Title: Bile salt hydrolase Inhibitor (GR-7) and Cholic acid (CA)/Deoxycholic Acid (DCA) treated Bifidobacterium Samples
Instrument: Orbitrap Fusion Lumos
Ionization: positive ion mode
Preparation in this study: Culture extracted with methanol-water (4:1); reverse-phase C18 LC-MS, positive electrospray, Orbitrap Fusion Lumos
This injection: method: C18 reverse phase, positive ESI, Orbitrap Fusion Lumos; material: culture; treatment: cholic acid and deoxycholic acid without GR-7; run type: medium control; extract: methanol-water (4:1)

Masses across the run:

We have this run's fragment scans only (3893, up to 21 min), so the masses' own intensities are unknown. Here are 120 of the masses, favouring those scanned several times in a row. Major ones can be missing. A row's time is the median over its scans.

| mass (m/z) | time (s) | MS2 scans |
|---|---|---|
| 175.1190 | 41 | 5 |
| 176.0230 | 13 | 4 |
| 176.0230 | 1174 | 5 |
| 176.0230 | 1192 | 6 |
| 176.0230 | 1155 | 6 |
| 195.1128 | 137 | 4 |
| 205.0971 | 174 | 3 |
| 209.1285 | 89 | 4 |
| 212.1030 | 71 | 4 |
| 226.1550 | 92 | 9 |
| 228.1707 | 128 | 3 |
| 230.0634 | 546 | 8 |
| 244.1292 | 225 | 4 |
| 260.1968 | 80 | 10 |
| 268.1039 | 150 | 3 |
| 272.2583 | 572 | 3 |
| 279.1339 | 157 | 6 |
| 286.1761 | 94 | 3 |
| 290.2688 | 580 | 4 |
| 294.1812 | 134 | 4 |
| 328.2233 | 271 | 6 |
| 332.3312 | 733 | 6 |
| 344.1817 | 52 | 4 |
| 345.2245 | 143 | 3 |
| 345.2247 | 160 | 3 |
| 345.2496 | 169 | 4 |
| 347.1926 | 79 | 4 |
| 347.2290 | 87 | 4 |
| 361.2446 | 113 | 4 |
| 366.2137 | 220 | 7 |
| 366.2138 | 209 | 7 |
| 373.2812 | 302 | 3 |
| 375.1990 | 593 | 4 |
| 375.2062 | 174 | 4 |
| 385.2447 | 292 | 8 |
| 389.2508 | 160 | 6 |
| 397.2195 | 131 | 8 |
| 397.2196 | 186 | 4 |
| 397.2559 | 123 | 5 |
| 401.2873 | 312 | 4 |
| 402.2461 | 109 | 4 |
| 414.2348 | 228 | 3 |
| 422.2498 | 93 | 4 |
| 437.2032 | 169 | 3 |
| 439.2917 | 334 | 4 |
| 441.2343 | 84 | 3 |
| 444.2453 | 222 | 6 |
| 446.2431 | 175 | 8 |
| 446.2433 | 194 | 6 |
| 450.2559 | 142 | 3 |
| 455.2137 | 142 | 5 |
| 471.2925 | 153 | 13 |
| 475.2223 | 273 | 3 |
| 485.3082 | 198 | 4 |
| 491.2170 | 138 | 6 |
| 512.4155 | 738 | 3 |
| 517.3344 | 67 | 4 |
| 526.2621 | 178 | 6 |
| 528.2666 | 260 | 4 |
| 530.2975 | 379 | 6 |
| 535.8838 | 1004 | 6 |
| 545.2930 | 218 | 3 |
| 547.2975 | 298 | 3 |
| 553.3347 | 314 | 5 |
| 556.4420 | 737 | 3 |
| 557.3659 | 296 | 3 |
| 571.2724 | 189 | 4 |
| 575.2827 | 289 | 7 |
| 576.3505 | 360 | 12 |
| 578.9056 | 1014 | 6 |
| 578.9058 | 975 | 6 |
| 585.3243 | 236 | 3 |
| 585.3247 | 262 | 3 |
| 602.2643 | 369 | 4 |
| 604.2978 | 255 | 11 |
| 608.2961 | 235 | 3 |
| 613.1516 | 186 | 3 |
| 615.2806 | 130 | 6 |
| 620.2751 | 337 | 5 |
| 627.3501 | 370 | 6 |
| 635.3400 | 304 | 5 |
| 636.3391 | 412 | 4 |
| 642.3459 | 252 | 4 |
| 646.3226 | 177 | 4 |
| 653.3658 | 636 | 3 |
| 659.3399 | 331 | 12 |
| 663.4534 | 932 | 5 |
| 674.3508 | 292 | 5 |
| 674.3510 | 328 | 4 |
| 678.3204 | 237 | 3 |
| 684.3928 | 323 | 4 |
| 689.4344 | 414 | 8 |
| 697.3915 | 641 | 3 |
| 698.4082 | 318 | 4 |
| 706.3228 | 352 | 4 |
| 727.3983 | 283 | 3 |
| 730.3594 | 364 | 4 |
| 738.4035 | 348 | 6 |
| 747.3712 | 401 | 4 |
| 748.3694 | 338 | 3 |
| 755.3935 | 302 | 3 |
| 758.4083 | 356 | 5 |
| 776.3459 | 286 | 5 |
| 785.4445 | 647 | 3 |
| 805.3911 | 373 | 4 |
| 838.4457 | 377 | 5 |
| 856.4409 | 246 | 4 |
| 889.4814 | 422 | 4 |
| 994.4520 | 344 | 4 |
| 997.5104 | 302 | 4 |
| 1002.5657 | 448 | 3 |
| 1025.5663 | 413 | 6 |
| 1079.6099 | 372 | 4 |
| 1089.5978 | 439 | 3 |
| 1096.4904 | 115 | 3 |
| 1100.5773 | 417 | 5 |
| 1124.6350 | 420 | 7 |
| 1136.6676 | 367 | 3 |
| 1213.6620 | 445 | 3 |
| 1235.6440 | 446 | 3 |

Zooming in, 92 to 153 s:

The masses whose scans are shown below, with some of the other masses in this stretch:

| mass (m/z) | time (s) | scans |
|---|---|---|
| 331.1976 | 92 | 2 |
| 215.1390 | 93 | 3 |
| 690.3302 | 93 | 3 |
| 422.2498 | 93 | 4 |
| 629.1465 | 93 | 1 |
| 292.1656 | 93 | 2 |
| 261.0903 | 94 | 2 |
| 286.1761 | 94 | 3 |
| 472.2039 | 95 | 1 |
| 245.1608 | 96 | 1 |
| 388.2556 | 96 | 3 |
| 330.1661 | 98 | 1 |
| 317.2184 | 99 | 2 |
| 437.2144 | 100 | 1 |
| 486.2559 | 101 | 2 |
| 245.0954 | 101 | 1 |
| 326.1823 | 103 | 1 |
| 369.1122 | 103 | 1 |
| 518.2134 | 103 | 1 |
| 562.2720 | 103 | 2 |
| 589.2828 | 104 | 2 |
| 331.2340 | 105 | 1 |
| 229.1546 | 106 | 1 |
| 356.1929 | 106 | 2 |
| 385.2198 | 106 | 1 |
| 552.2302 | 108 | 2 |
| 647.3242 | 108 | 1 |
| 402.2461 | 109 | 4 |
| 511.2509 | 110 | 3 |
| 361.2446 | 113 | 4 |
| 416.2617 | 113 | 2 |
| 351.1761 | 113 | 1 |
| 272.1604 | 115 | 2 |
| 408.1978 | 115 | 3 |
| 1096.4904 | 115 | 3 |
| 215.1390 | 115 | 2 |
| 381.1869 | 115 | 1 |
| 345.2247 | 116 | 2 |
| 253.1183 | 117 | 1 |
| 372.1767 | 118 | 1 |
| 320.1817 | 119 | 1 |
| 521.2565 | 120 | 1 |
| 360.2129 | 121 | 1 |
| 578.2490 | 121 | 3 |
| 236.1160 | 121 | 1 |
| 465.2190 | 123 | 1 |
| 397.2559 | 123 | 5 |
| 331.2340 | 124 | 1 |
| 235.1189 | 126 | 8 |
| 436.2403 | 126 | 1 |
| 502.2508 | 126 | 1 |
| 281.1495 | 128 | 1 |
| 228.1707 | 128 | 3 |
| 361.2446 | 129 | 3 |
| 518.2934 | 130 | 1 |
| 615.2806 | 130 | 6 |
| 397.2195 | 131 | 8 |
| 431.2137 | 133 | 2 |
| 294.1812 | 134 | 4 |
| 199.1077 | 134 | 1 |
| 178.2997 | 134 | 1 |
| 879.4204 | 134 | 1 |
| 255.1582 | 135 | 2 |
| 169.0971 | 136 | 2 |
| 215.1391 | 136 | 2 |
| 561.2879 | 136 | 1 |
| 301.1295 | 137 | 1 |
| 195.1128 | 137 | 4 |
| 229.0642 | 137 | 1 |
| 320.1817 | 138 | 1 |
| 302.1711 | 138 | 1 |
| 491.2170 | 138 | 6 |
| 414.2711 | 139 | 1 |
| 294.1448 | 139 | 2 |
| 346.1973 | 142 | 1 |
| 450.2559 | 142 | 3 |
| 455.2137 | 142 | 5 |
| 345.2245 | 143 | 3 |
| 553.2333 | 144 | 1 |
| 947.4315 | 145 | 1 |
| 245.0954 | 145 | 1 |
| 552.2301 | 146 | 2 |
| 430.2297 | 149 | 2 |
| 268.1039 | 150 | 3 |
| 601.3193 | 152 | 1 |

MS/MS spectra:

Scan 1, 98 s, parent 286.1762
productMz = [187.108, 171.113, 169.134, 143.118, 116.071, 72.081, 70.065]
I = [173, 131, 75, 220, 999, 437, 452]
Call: [M+H]+ of C13H23N3O4; a weak lead is Ala-Val-Pro, CC(N)C(=O)NC(C(=O)N1CCCC1C(=O)O)C(C)C or something close to it. Class: Carboxylic acids and derivatives.
Peaks:
187.108: C8H15N2O3+ loss of C5H9NO
171.113: C8H15N2O2+ loss of C5H9NO2
169.134: C9H17N2O+ loss of C4H7NO3
143.118: C7H15N2O+ loss of C6H9NO3
116.071: C5H10NO2+ loss of C8H14N2O2
72.081: C4H10N+
70.065: C4H8N+

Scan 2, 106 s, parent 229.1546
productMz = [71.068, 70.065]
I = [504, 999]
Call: Tentative composition C11H21N2O3+. Possibly formed in the source.
Peaks:
70.065: C4H8N+ loss of C7H13NO3

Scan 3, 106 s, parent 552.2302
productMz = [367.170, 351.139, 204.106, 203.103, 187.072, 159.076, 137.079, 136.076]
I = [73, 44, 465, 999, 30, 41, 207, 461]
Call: [M+H]+ of C24H33N5O10; a weak lead is CC(NC(=O)C(N)CC(=O)O)C(=O)NC(Cc1ccc(O)cc1)C(=O)N1CCCC1C(=O)NC(CO)C(=O)O or something close to it.
Peaks:
367.170: C14H27N2O9+ loss of C10H7N3O
351.139: C13H23N2O9+
203.103: C8H15N2O4+
159.076: C6H11N2O3+
136.076: C8H10NO+

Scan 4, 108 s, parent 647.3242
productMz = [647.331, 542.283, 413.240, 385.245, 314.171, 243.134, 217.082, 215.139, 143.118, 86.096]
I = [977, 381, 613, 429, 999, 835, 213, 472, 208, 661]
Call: Low-mass fragments fit 143.118 C7H15N2O+, 86.096 C5H12N+. No formula scored well. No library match.

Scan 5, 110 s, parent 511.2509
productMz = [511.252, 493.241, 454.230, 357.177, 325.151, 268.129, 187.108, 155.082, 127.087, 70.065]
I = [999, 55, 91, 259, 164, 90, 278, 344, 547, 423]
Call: [M+H]+ of C22H34N6O8; a weak lead is CC(NC(=O)C1CCCN1C(=O)CNC(=O)C1CC(O)CN1C(=O)C1CCCN1C(=O)CN)C(=O)O or something close to it.
Peaks:
511.252: precursor
493.241: C22H33N6O7+ loss of H2O
454.230: C20H32N5O7+ loss of C2H3NO
357.177: C15H25N4O6+ loss of C7H10N2O2
325.151: C14H21N4O5+ loss of C8H14N2O3
268.129: C12H18N3O4+
187.108: C8H15N2O3+
155.082: C7H11N2O2+
127.087: C6H11N2O+
70.065: C4H8N+

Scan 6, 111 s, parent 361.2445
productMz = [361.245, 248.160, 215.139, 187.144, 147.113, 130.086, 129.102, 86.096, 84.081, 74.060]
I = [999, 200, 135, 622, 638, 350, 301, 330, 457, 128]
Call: Ion C16H33N4O5+, likely [M+H]+ of C16H32N4O5; structure open. Class: Polypeptides.
Peaks:
361.245: precursor
248.160: C10H22N3O4+ loss of C6H11NO
215.139: C10H19N2O3+ loss of C6H14N2O2
187.144: C9H19N2O2+ loss of C7H14N2O3
147.113: C6H15N2O2+
130.086: C6H12NO2+
129.102: C6H13N2O+
86.096: C5H12N+
84.081: C5H10N+
74.060: C3H8NO+
Structure candidates for C16H32N4O5 [M+H]+, most likely first:
threonylisoleucyllysine, CCC(C)C(NC(=O)C(N)C(C)O)C(=O)NC(CCCCN)C(=O)O 0.18
threonylleucyllysine, CC(C)CC(NC(=O)C(N)C(C)O)C(=O)NC(CCCCN)C(=O)O 0.05
none of these 0.77

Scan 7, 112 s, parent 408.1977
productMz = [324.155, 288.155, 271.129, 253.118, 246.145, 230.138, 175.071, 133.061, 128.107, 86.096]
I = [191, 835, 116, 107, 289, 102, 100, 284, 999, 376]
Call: Ion C16H30N3O9+, likely [M+H]+ of C16H29N3O9; structure open.
Peaks:
324.155: C15H22N3O5+
288.155: C12H22N3O5+ loss of C4H8O4
271.129: C12H19N2O5+ loss of C4H11NO4
246.145: C10H20N3O4+ loss of C6H10O5
230.138: C11H20NO4+ loss of C5H10N2O5
175.071: C6H11N2O4+
133.061: C4H9N2O3+
128.107: C7H14NO+
86.096: C5H12N+

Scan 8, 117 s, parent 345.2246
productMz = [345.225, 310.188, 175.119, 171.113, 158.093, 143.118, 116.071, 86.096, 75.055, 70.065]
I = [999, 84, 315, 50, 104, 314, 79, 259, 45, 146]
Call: [M+H]+ of C14H28N6O4; a weak lead is Gly-Ile-Arg, CCC(C)C(NC(=O)CN)C(=O)NC(CCCN=C(N)N)C(=O)O or something close to it. Class: Polypeptides.
Peaks:
345.225: precursor
310.188: C14H24N5O3+ loss of H2O + NH3
175.119: C6H15N4O2+ loss of C8H14N2O2
171.113: C8H15N2O2+ loss of C6H14N4O2
158.093: C6H12N3O2+ loss of C8H17N3O2
143.118: C7H15N2O+
116.071: C5H10NO2+
86.096: C5H12N+
75.055: C2H7N2O+
70.065: C4H8N+

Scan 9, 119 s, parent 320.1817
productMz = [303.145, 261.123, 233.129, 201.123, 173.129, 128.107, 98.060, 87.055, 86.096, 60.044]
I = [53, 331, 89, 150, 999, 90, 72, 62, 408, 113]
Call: Ion C13H26N3O6+, likely [M+H]+ of C13H25N3O6; structure open. Class: Polypeptides.
Peaks:
201.123: C9H17N2O3+ loss of C4H9NO3
173.129: C8H17N2O2+ loss of C5H9NO4
128.107: C7H14NO+ loss of C6H12N2O5
98.060: C5H8NO+
87.055: C3H7N2O+
86.096: C5H12N+
60.044: C2H6NO+

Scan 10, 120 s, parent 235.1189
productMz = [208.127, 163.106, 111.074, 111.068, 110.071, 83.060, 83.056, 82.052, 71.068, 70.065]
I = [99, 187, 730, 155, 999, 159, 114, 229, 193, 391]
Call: [M+H]+ of C11H14N4O2, probably Cyclo(his-pro), O=C1C(Cc2cnc[nH]2)N=C(O)C2CCCN12.
Peaks:
110.071: C5H8N3+ histidine immonium
83.060: C4H7N2+ (piece *Cc1cnc[nH]1)
70.065: C4H8N+ pyrrolinium (proline/pyrrolidine immonium)
Structure candidates for C11H14N4O2 [M+H]+, most likely first:
Cyclo(his-pro), O=C1C(Cc2cnc[nH]2)N=C(O)C2CCCN12 0.83
none of these 0.17

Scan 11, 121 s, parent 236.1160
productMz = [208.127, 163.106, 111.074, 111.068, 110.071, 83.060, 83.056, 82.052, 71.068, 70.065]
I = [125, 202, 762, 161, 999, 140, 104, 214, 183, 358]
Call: Low-mass fragments fit 110.071 C5H8N3+, 83.060 C4H7N2+, 70.065 C4H8N+. No formula scored well. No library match.

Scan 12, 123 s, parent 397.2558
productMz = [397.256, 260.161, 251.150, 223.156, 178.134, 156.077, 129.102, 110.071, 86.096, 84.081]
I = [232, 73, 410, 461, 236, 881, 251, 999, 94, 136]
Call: [M+H]+ of C18H32N6O4; a weak lead is CCC(C)C(NC(=O)C(CCCCN)NC(=O)C(N)Cc1cnc[nH]1)C(=O)O or something close to it.
Peaks:
397.256: precursor
260.161: C11H22N3O4+ loss of C7H11N3
251.150: C12H19N4O2+ loss of C6H14N2O2
223.156: C11H19N4O+ loss of C7H14N2O3
178.134: C10H16N3+
156.077: C6H10N3O2+
129.102: C6H13N2O+
110.071: C5H8N3+
86.096: C5H12N+
84.081: C5H10N+

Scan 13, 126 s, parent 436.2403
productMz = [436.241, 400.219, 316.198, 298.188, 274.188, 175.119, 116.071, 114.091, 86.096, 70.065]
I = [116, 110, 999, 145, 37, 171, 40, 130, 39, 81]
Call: Mass differences fit 2 H2O to 400.219. Low-mass fragments fit 114.091 C6H12NO+, 70.065 C4H8N+. No formula scored well. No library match.

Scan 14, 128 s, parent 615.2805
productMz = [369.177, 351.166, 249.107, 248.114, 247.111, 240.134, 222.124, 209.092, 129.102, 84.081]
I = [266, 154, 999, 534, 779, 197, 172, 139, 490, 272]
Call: Ion C26H43N6O9S+, likely [M+H]+ of C26H42N6O9S; structure open. Class: Polypeptides.
Peaks:
369.177: C16H25N4O6+
351.166: C16H23N4O5+
248.114: C11H14N5O2+
240.134: C11H18N3O3+
222.124: C11H16N3O2+
209.092: C10H13N2O3+
129.102: C6H13N2O+
84.081: C5H10N+
Structure candidates for C26H42N6O9S [M+H]+, most likely first:
CSCCC(NC(=O)C1CCCN1C(=O)C(CCC(=O)O)NC(=O)C(CCCCN)NC(=O)C1CCC(=O)N1)C(=O)O (in silico) 0.20
none of these 0.80

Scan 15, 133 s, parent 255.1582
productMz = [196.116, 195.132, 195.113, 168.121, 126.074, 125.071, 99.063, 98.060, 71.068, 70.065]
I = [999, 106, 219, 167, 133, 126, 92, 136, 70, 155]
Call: Low-mass fragments fit 70.065 C4H8N+. No formula scored well. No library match.

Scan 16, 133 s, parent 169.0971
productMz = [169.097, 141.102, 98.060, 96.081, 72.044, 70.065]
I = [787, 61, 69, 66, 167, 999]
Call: Ion formula C8H13N2O2+; adduct and structure open. Possibly formed in the source.
Peaks:
169.097: precursor
141.102: C7H13N2O+ loss of CO
98.060: C5H8NO+ loss of C3H5NO
96.081: C6H10N+ loss of C2H3NO2
72.044: C3H6NO+ loss of C5H7NO
70.065: C4H8N+ loss of C4H5NO2

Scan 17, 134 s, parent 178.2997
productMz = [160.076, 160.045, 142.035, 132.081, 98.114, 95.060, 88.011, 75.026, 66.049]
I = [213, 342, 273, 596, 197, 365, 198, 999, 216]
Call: No formula scored well. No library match.

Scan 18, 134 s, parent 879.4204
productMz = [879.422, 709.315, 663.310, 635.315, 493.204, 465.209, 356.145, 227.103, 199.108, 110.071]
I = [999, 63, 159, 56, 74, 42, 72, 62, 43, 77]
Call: [M+H]+ of C38H58N10O14; a weak lead is CC(NC(=O)C(N)C(C)C)C(=O)N1CCCC1C(=O)NC(CCC(=O)O)C(=O)NC(CCC(=O)O)C(=O)NC(Cc1cnc[nH]1)C(=O)N1CCCC1C(=O)NC(C(=O)O)C(C)O or something close to it. Class: Polypeptides.
Peaks:
879.422: precursor
709.315: C30H45N8O12+ loss of C8H14N2O2
635.315: C28H43N8O9+
227.103: C10H15N2O4+
199.108: C9H15N2O3+
110.071: C5H8N3+
Structure candidates for C38H58N10O14 [M+H]+, most likely first:
CC(NC(=O)C(N)C(C)C)C(=O)N1CCCC1C(=O)NC(CCC(=O)O)C(=O)NC(CCC(=O)O)C(=O)NC(Cc1cnc[nH]1)C(=O)N1CCCC1C(=O)NC(C(=O)O)C(C)O 0.21
none of these 0.79

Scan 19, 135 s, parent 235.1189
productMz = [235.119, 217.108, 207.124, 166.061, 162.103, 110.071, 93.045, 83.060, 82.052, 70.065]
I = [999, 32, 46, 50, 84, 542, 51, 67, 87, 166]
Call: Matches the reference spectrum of Cyclo(his-pro). Formula C11H14N4O2, ion [M+H]+, structure O=C1NC(Cc2cnc[nH]2)C(=O)N2CCCC12.
Peaks:
235.119: precursor
217.108: C11H13N4O+ loss of H2O
207.124: C10H15N4O+ loss of CO
166.061: C7H8N3O2+ loss of C4H7N
162.103: C9H12N3+ loss of C2H3NO2
110.071: C5H8N3+ loss of C6H7NO2
93.045: C5H5N2+ loss of C6H10N2O2
83.060: C4H7N2+ loss of C7H8N2O2
70.065: C4H8N+ loss of C7H7N3O2

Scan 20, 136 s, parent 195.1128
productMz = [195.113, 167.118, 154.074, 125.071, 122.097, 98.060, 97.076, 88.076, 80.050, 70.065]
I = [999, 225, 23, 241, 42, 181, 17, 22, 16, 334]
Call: Ion formula C10H15N2O2+; adduct and structure open.
Peaks:
195.113: precursor
167.118: C9H15N2O+ loss of CO
125.071: C6H9N2O+ loss of C4H6O
122.097: C8H12N+ loss of C2H3NO2
98.060: C5H8NO+ loss of C5H7NO
97.076: C5H9N2+ loss of C5H6O2
88.076: C4H10NO+ loss of C6H5NO
80.050: C5H6N+ loss of C5H9NO2
70.065: C4H8N+ loss of C6H7NO2

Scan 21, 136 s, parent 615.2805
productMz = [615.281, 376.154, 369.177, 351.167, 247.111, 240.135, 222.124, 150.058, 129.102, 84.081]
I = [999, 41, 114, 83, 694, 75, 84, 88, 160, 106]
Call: Ion C26H43N6O9S+, likely [M+H]+ of C26H42N6O9S; structure open. Class: Polypeptides.
Peaks:
615.281: precursor
376.154: C23H22NO4+
351.167: C16H23N4O5+
240.135: C11H18N3O3+
222.124: C11H16N3O2+
150.058: C5H12NO2S+
129.102: C6H13N2O+
84.081: C5H10N+
Structure candidates for C26H42N6O9S [M+H]+, most likely first:
CSCCC(NC(=O)C1CCCN1C(=O)C(CCC(=O)O)NC(=O)C(CCCCN)NC(=O)C1CCC(=O)N1)C(=O)O (in silico) 0.23
none of these 0.77

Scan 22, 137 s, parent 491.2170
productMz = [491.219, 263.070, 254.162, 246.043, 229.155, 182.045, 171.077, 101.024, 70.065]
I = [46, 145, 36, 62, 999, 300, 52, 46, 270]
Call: Ion formula C20H35N4O8S+; adduct and structure open. Class: Polypeptides.
Peaks:
491.219: precursor
246.043: C9H12NO5S+
229.155: C11H21N2O3+
182.045: C8H8NO4+
171.077: C7H11N2O3+
101.024: C4H5O3+
70.065: C4H8N+

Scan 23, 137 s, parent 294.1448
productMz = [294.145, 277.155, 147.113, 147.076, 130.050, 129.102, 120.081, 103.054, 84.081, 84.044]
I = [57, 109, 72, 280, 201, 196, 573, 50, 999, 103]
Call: [M+H]+ of C14H19N3O4. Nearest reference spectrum Phe-Gln, NC(=O)CCC(NC(=O)C(N)Cc1ccccc1)C(=O)O; the fit is partial, so an isomer is as likely.
Peaks:
294.145: precursor
147.113: C6H15N2O2+ loss of C8H5NO2
147.076: C5H11N2O3+ loss of C9H9NO
130.050: C5H8NO3+ loss of C9H12N2O
129.102: C6H13N2O+ loss of C8H7NO3
120.081: C8H10N+ loss of C6H10N2O4
84.081: C5H10N+
84.044: C4H6NO+

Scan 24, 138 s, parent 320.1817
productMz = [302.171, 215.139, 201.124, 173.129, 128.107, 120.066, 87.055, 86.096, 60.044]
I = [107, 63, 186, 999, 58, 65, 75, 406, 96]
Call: Ion C13H26N3O6+, likely [M+H]+ of C13H25N3O6; structure open.
Peaks:
302.171: C13H24N3O5+ loss of H2O
215.139: C10H19N2O3+ loss of C3H7NO3
201.124: C9H17N2O3+ loss of C4H9NO3
173.129: C8H17N2O2+ loss of C5H9NO4
128.107: C7H14NO+ loss of C6H12N2O5
120.066: C4H10NO3+
87.055: C3H7N2O+
86.096: C5H12N+
60.044: C2H6NO+
Structure candidates for C13H25N3O6 [M+H]+, most likely first:
Ser-Ile-Thr, CCC(C)C(NC(=O)C(N)CO)C(=O)NC(C(=O)O)C(C)O 0.43
Ser-Leu-Thr, CC(C)CC(NC(=O)C(N)CO)C(=O)NC(C(=O)O)C(C)O 0.07
none of these 0.50

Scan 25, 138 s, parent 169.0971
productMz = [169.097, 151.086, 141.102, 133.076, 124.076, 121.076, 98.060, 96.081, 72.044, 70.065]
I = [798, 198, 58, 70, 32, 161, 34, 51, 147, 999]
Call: [M+H]+ of C8H12N2O2; best candidate, uncertain: Cyclo(-Ala-Pro), CC1N=C(O)C2CCCN2C1=O. Class: Carboxylic acids and derivatives.
Peaks:
169.097: precursor
151.086: C8H11N2O+ loss of H2O
141.102: C7H13N2O+ loss of CO
133.076: C8H9N2+ loss of 2 H2O
121.076: C7H9N2+ loss of CH4O2
96.081: C6H10N+ loss of C2H3NO2
72.044: C3H6NO+ loss of C5H7NO
70.065: C4H8N+ loss of C4H5NO2
Structure candidates for C8H12N2O2 [M+H]+, most likely first:
Cyclo(-Ala-Pro), CC1N=C(O)C2CCCN2C1=O 0.69
none of these 0.31

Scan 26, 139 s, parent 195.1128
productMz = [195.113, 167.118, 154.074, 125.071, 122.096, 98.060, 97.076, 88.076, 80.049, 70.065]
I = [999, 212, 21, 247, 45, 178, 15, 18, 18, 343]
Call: Ion formula C10H15N2O2+; adduct and structure open. Class: Carboxylic acids and derivatives.
Peaks:
195.113: precursor
167.118: C9H15N2O+ loss of CO
125.071: C6H9N2O+ loss of C4H6O
122.096: C8H12N+ loss of C2H3NO2
98.060: C5H8NO+ loss of C5H7NO
97.076: C5H9N2+ loss of C5H6O2
88.076: C4H10NO+ loss of C6H5NO
80.049: C5H6N+ loss of C5H9NO2
70.065: C4H8N+ loss of C6H7NO2

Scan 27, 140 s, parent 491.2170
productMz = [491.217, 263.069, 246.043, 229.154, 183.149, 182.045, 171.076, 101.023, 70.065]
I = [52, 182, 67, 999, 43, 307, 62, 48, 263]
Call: Ion formula C20H35N4O8S+; adduct and structure open. Class: Polypeptides.
Peaks:
491.217: precursor
246.043: C9H12NO5S+
229.154: C11H21N2O3+
183.149: C10H19N2O+
182.045: C8H8NO4+
171.076: C7H11N2O3+
101.023: C4H5O3+
70.065: C4H8N+

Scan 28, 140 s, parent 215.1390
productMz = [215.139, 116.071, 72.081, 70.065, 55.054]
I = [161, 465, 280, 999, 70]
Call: Formula C10H18N2O3, ion [M+H]+. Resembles H-Pro-Val-OH (O=C(O)C(NC(=O)C1CCCN1)C(C)C) but not peak for peak; possibly an isomer.
Peaks:
215.139: precursor
116.071: C5H10NO2+ loss of C5H9NO
72.081: C4H10N+ loss of C6H9NO3
70.065: C4H8N+ loss of C6H11NO3
55.054: C4H7+ loss of C6H12N2O3

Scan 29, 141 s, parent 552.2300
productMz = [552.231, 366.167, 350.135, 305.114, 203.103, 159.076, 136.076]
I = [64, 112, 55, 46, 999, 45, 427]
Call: [M+H]+ of C24H33N5O10; a weak lead is CC(NC(=O)C(N)CC(=O)O)C(=O)NC(Cc1ccc(O)cc1)C(=O)N1CCCC1C(=O)NC(CO)C(=O)O or something close to it. Class: Polypeptides.
Peaks:
552.231: precursor
366.167: C17H24N3O6+ loss of C7H10N2O4
350.135: C16H20N3O6+
305.114: C15H17N2O5+
203.103: C8H15N2O4+
159.076: C6H11N2O3+
136.076: C8H10NO+

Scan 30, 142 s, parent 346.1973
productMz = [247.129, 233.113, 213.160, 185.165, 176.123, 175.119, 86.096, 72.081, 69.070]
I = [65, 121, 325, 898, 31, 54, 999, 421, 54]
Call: Ion C15H28N3O6+, likely [M+H]+ of C15H27N3O6; structure open.
Peaks:
247.129: C10H19N2O5+ loss of C5H9NO
233.113: C9H17N2O5+ loss of C6H11NO
213.160: C11H21N2O2+ loss of C4H7NO4
185.165: C10H21N2O+ loss of C5H7NO5
86.096: C5H12N+
72.081: C4H10N+
69.070: C5H9+

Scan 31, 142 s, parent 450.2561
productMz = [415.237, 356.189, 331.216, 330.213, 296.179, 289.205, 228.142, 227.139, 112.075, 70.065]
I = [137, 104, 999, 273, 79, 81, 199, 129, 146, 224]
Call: Low-mass fragments fit 112.075 C6H10NO+, 70.065 C4H8N+. No formula scored well. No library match.

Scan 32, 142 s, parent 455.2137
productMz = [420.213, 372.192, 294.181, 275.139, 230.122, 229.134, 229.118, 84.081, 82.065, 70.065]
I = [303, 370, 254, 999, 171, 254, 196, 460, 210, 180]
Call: Ion C20H31N4O8+, likely [M+H]+ of C20H30N4O8; structure open. A better scan would help confirm this.
Peaks:
294.181: C15H24N3O3+ loss of C5H7NO5
275.139: C15H19N2O3+ loss of C5H12N2O5
229.134: C14H17N2O+
229.118: C10H17N2O4+
84.081: C5H10N+
82.065: C5H8N+
70.065: C4H8N+

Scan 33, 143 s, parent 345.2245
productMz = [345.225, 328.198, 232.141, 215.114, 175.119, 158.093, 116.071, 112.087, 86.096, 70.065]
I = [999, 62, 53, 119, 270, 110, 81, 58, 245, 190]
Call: [M+H]+ of C14H28N6O4; a weak lead is Gly-Ile-Arg, CCC(C)C(NC(=O)CN)C(=O)NC(CCCN=C(N)N)C(=O)O or something close to it.
Peaks:
345.225: precursor
328.198: C14H26N5O4+ loss of NH3
232.141: C8H18N5O3+ loss of C6H11NO
215.114: C8H15N4O3+ loss of C6H14N2O
175.119: C6H15N4O2+ loss of C8H14N2O2
158.093: C6H12N3O2+ loss of C8H17N3O2
116.071: C5H10NO2+
112.087: C5H10N3+
86.096: C5H12N+
70.065: C4H8N+

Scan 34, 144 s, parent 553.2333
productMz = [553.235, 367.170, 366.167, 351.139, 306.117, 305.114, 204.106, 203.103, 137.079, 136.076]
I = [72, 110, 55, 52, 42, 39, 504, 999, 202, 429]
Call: Ion C24H34N5O10+, likely [M+H]+ of C24H33N5O10; structure open. What was isolated is the M+1 isotope of that ion.

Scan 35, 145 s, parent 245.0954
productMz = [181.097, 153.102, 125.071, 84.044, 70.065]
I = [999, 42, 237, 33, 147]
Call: [M+H]+ of C10H16N2O3S; a weak lead is Cyclo(L-Pro-OMet), C[S+]([O-])CCC1NC(=O)C2CCCN2C1=O or something close to it.
Peaks:
181.097: C9H13N2O2+ loss of CH4OS
153.102: C8H13N2O+ loss of C2H4O2S
125.071: C6H9N2O+ loss of C4H8O2S
70.065: C4H8N+ loss of C6H9NO3S

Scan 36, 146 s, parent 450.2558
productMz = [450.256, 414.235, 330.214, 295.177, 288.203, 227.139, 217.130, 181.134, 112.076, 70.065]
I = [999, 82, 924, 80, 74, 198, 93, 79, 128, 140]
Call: Tentative composition C18H36N5O8+.
Peaks:
450.256: precursor
414.235: C18H32N5O6+ loss of 2 H2O
330.214: C14H28N5O4+ loss of C4H8O4
288.203: C12H26N5O3+ loss of C6H10O5
227.139: C11H19N2O3+
217.130: C8H17N4O3+
181.134: C10H17N2O+
112.076: C6H10NO+
70.065: C4H8N+

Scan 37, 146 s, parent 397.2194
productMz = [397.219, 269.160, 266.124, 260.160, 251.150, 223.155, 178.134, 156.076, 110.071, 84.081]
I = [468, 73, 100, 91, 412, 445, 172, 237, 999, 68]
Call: [M+H]+ of C17H28N6O5; a weak lead is CC(C)CC(NC(=O)C(N)Cc1cnc[nH]1)C(=O)NC(CCC(N)=O)C(=O)O or something close to it. Class: Polypeptides.
Peaks:
397.219: precursor
269.160: C12H21N4O3+ loss of C5H8N2O2
266.124: C11H16N5O3+ loss of C6H13NO2
260.160: C11H22N3O4+ loss of C6H7N3O
251.150: C12H19N4O2+ loss of C5H10N2O3
223.155: C11H19N4O+ loss of C6H10N2O4
178.134: C10H16N3+
156.076: C6H10N3O2+
110.071: C5H8N3+
84.081: C5H10N+
Structure candidates for C17H28N6O5 [M+H]+, most likely first:
CC(C)CC(NC(=O)C(N)Cc1cnc[nH]1)C(=O)NC(CCC(N)=O)C(=O)O 0.06
CCC(C)C(NC(=O)C(N)Cc1cnc[nH]1)C(=O)NC(CCC(N)=O)C(=O)O 0.04
none of these 0.90

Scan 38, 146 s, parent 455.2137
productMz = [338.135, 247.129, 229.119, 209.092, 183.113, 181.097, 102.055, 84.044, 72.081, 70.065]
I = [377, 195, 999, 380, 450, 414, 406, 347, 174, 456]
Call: Ion C20H31N4O8+, likely [M+H]+ of C20H30N4O8; structure open.
Peaks:
338.135: C15H20N3O6+ loss of C5H11NO2
247.129: C10H19N2O5+
229.119: C10H17N2O4+
209.092: C10H13N2O3+
183.113: C9H15N2O2+
181.097: C9H13N2O2+
102.055: C4H8NO2+
84.044: C4H6NO+
72.081: C4H10N+
70.065: C4H8N+
Structure candidates for C20H32N4O9 [M+H-H2O]+, most likely first:
CC(C)C(NC(=O)C(CCC(=O)O)NC(=O)C1CCCN1C(=O)C(N)CCC(=O)O)C(=O)O (in silico) 0.10
none of these 0.90

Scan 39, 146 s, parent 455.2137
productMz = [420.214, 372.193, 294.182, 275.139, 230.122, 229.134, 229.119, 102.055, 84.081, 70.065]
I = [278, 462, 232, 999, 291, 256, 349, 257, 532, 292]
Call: Ion C20H31N4O8+, likely [M+H]+ of C20H30N4O8; structure open. A better scan would help confirm this.
Peaks:
294.182: C15H24N3O3+ loss of C5H7NO5
275.139: C15H19N2O3+ loss of C5H12N2O5
229.134: C14H17N2O+
229.119: C10H17N2O4+
102.055: C4H8NO2+
84.081: C5H10N+
70.065: C4H8N+

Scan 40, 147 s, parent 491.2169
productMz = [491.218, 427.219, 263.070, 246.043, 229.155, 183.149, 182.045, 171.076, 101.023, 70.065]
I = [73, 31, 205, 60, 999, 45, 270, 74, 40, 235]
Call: Ion C20H35N4O8S+, likely [M+H]+ of C20H34N4O8S; structure open.
Peaks:
491.218: precursor
246.043: C9H12NO5S+
229.155: C11H21N2O3+
183.149: C10H19N2O+
182.045: C8H8NO4+
171.076: C7H11N2O3+
70.065: C4H8N+

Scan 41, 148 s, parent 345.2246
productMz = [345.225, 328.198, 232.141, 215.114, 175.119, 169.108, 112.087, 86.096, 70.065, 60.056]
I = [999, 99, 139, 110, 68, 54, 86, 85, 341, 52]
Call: Ion formula C14H29N6O4+; adduct and structure open.
Peaks:
345.225: precursor
328.198: C14H26N5O4+ loss of NH3
232.141: C8H18N5O3+ loss of C6H11NO
215.114: C8H15N4O3+ loss of C6H14N2O
175.119: C6H15N4O2+ loss of C8H14N2O2
169.108: C7H13N4O+ loss of C7H16N2O3
112.087: C5H10N3+
86.096: C5H12N+
70.065: C4H8N+

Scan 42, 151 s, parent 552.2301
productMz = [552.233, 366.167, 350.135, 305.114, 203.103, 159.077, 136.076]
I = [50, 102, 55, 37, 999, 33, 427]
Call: [M+H]+ of C24H33N5O10; a weak lead is CC(NC(=O)C(N)CC(=O)O)C(=O)NC(Cc1ccc(O)cc1)C(=O)N1CCCC1C(=O)NC(CO)C(=O)O or something close to it. Class: Polypeptides.
Peaks:
552.233: precursor
366.167: C19H26O7+•
203.103: C8H15N2O4+
136.076: C8H10NO+

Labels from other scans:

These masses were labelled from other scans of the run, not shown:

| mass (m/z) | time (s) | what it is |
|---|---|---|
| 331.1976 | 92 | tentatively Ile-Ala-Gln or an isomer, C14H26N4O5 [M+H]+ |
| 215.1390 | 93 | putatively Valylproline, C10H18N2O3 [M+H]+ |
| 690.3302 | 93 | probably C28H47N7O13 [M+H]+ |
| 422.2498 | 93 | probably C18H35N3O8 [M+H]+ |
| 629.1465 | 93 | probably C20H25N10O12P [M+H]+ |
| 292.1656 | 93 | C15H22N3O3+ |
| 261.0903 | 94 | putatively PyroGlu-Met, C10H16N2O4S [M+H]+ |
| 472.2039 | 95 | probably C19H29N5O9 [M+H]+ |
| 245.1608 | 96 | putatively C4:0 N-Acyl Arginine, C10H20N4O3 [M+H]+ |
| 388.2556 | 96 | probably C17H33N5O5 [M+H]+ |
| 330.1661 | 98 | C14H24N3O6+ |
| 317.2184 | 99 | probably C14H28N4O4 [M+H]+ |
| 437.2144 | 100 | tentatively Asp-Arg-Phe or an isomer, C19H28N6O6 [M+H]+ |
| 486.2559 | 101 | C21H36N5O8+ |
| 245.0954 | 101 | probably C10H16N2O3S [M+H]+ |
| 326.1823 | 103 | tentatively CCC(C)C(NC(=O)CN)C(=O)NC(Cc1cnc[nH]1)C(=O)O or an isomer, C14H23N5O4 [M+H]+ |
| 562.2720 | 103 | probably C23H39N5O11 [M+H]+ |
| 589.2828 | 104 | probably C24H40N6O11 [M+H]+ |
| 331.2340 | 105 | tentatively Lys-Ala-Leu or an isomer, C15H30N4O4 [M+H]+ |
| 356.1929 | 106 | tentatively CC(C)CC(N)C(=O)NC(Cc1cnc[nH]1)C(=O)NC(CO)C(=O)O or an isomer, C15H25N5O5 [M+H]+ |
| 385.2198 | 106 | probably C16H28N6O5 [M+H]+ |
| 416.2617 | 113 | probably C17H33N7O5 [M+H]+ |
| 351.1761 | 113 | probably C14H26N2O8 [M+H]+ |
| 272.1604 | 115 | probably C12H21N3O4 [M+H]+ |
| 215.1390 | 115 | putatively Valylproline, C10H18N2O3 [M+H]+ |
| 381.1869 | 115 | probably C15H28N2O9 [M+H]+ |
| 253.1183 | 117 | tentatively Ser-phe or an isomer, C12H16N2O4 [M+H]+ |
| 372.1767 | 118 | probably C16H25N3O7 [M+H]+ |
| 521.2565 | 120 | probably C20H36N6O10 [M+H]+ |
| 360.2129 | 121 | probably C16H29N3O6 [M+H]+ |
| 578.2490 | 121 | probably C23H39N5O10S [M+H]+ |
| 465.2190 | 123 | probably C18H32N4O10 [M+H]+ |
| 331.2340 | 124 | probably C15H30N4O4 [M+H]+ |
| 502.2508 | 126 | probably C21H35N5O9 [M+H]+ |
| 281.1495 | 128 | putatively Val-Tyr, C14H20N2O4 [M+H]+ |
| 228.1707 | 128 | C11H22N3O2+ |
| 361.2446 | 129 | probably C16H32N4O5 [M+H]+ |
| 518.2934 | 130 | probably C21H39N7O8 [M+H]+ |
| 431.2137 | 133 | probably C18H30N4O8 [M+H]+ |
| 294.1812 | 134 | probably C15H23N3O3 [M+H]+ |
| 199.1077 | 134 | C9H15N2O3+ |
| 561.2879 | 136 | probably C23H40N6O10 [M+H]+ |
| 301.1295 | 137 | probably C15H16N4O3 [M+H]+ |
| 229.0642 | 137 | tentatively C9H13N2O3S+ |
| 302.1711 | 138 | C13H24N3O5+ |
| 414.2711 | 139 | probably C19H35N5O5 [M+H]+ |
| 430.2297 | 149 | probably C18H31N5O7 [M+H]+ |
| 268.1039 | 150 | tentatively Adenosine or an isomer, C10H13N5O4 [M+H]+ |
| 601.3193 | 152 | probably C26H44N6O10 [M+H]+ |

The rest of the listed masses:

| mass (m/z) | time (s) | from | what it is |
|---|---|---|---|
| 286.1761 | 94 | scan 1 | tentatively Ala-Val-Pro or an isomer, C13H23N3O4 [M+H]+ |
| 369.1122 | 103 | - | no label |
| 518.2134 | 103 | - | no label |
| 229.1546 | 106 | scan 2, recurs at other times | tentatively C11H21N2O3+ (perhaps background, or a peak's tail) |
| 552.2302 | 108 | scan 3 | tentatively CC(NC(=O)C(N)CC(=O)O)C(=O)NC(Cc1ccc(O)cc1)C(=O)N1CCCC1C(=O)NC(CO)C(=O)O or an isomer, C24H33N5O10 [M+H]+ |
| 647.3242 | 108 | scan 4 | no label |
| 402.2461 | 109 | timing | probably [M+NH4]+ of the molecule that gives 385.2198 (C16H28N6O5) |
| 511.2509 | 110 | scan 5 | tentatively CC(NC(=O)C1CCCN1C(=O)CNC(=O)C1CC(O)CN1C(=O)C1CCCN1C(=O)CN)C(=O)O or an isomer, C22H34N6O8 [M+H]+ |
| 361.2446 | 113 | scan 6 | probably C16H32N4O5 [M+H]+ |
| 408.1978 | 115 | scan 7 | probably C16H29N3O9 [M+H]+ |
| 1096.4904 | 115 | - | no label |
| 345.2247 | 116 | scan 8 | tentatively Gly-Ile-Arg or an isomer, C14H28N6O4 [M+H]+ |
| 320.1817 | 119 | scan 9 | probably C13H25N3O6 [M+H]+ |
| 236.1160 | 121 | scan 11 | no label |
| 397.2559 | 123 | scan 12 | tentatively CCC(C)C(NC(=O)C(CCCCN)NC(=O)C(N)Cc1cnc[nH]1)C(=O)O or an isomer, C18H32N6O4 [M+H]+ |
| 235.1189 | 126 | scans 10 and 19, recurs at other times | likely Cyclo(his-pro), C11H14N4O2 [M+H]+ (perhaps background, or a peak's tail) |
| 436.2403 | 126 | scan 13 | no label |
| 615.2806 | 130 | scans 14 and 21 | probably C26H42N6O9S [M+H]+ |
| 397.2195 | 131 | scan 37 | tentatively CC(C)CC(NC(=O)C(N)Cc1cnc[nH]1)C(=O)NC(CCC(N)=O)C(=O)O or an isomer, C17H28N6O5 [M+H]+ |
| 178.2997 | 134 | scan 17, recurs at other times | no label (perhaps background, or a peak's tail) |
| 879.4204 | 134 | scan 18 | tentatively CC(NC(=O)C(N)C(C)C)C(=O)N1CCCC1C(=O)NC(CCC(=O)O)C(=O)NC(CCC(=O)O)C(=O)NC(Cc1cnc[nH]1)C(=O)N1CCCC1C(=O)NC(C(=O)O)C(C)O or an isomer, C38H58N10O14 [M+H]+ |
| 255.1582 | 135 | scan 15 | no label |
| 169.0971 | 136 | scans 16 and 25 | tentatively Cyclo(-Ala-Pro), C8H12N2O2 [M+H]+ |
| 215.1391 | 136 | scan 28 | tentatively H-Pro-Val-OH or an isomer, C10H18N2O3 [M+H]+ |
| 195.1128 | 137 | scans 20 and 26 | C10H15N2O2+ |
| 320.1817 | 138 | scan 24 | probably C13H25N3O6 [M+H]+ |
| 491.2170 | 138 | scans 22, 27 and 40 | probably C20H34N4O8S [M+H]+ |
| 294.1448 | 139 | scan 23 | tentatively Phe-Gln or an isomer, C14H19N3O4 [M+H]+ |
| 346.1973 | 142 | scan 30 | probably C15H27N3O6 [M+H]+ |
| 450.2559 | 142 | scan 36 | tentatively C18H36N5O8+ |
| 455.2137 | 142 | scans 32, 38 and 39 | probably C20H30N4O8 [M+H]+ |
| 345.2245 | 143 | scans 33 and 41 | tentatively Gly-Ile-Arg or an isomer, C14H28N6O4 [M+H]+ |
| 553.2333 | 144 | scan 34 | perhaps an isotope peak of C24H34N5O10+ |
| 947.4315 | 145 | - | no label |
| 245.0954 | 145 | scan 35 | tentatively Cyclo(L-Pro-OMet) or an isomer, C10H16N2O3S [M+H]+ |
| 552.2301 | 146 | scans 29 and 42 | tentatively CC(NC(=O)C(N)CC(=O)O)C(=O)NC(Cc1ccc(O)cc1)C(=O)N1CCCC1C(=O)NC(CO)C(=O)O or an isomer, C24H33N5O10 [M+H]+ |

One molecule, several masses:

- At 106 s, 2 masses probably come from one molecule, C16H28N6O5: 385.2198 [M+H]+ and 402.2461 [M+NH4]+.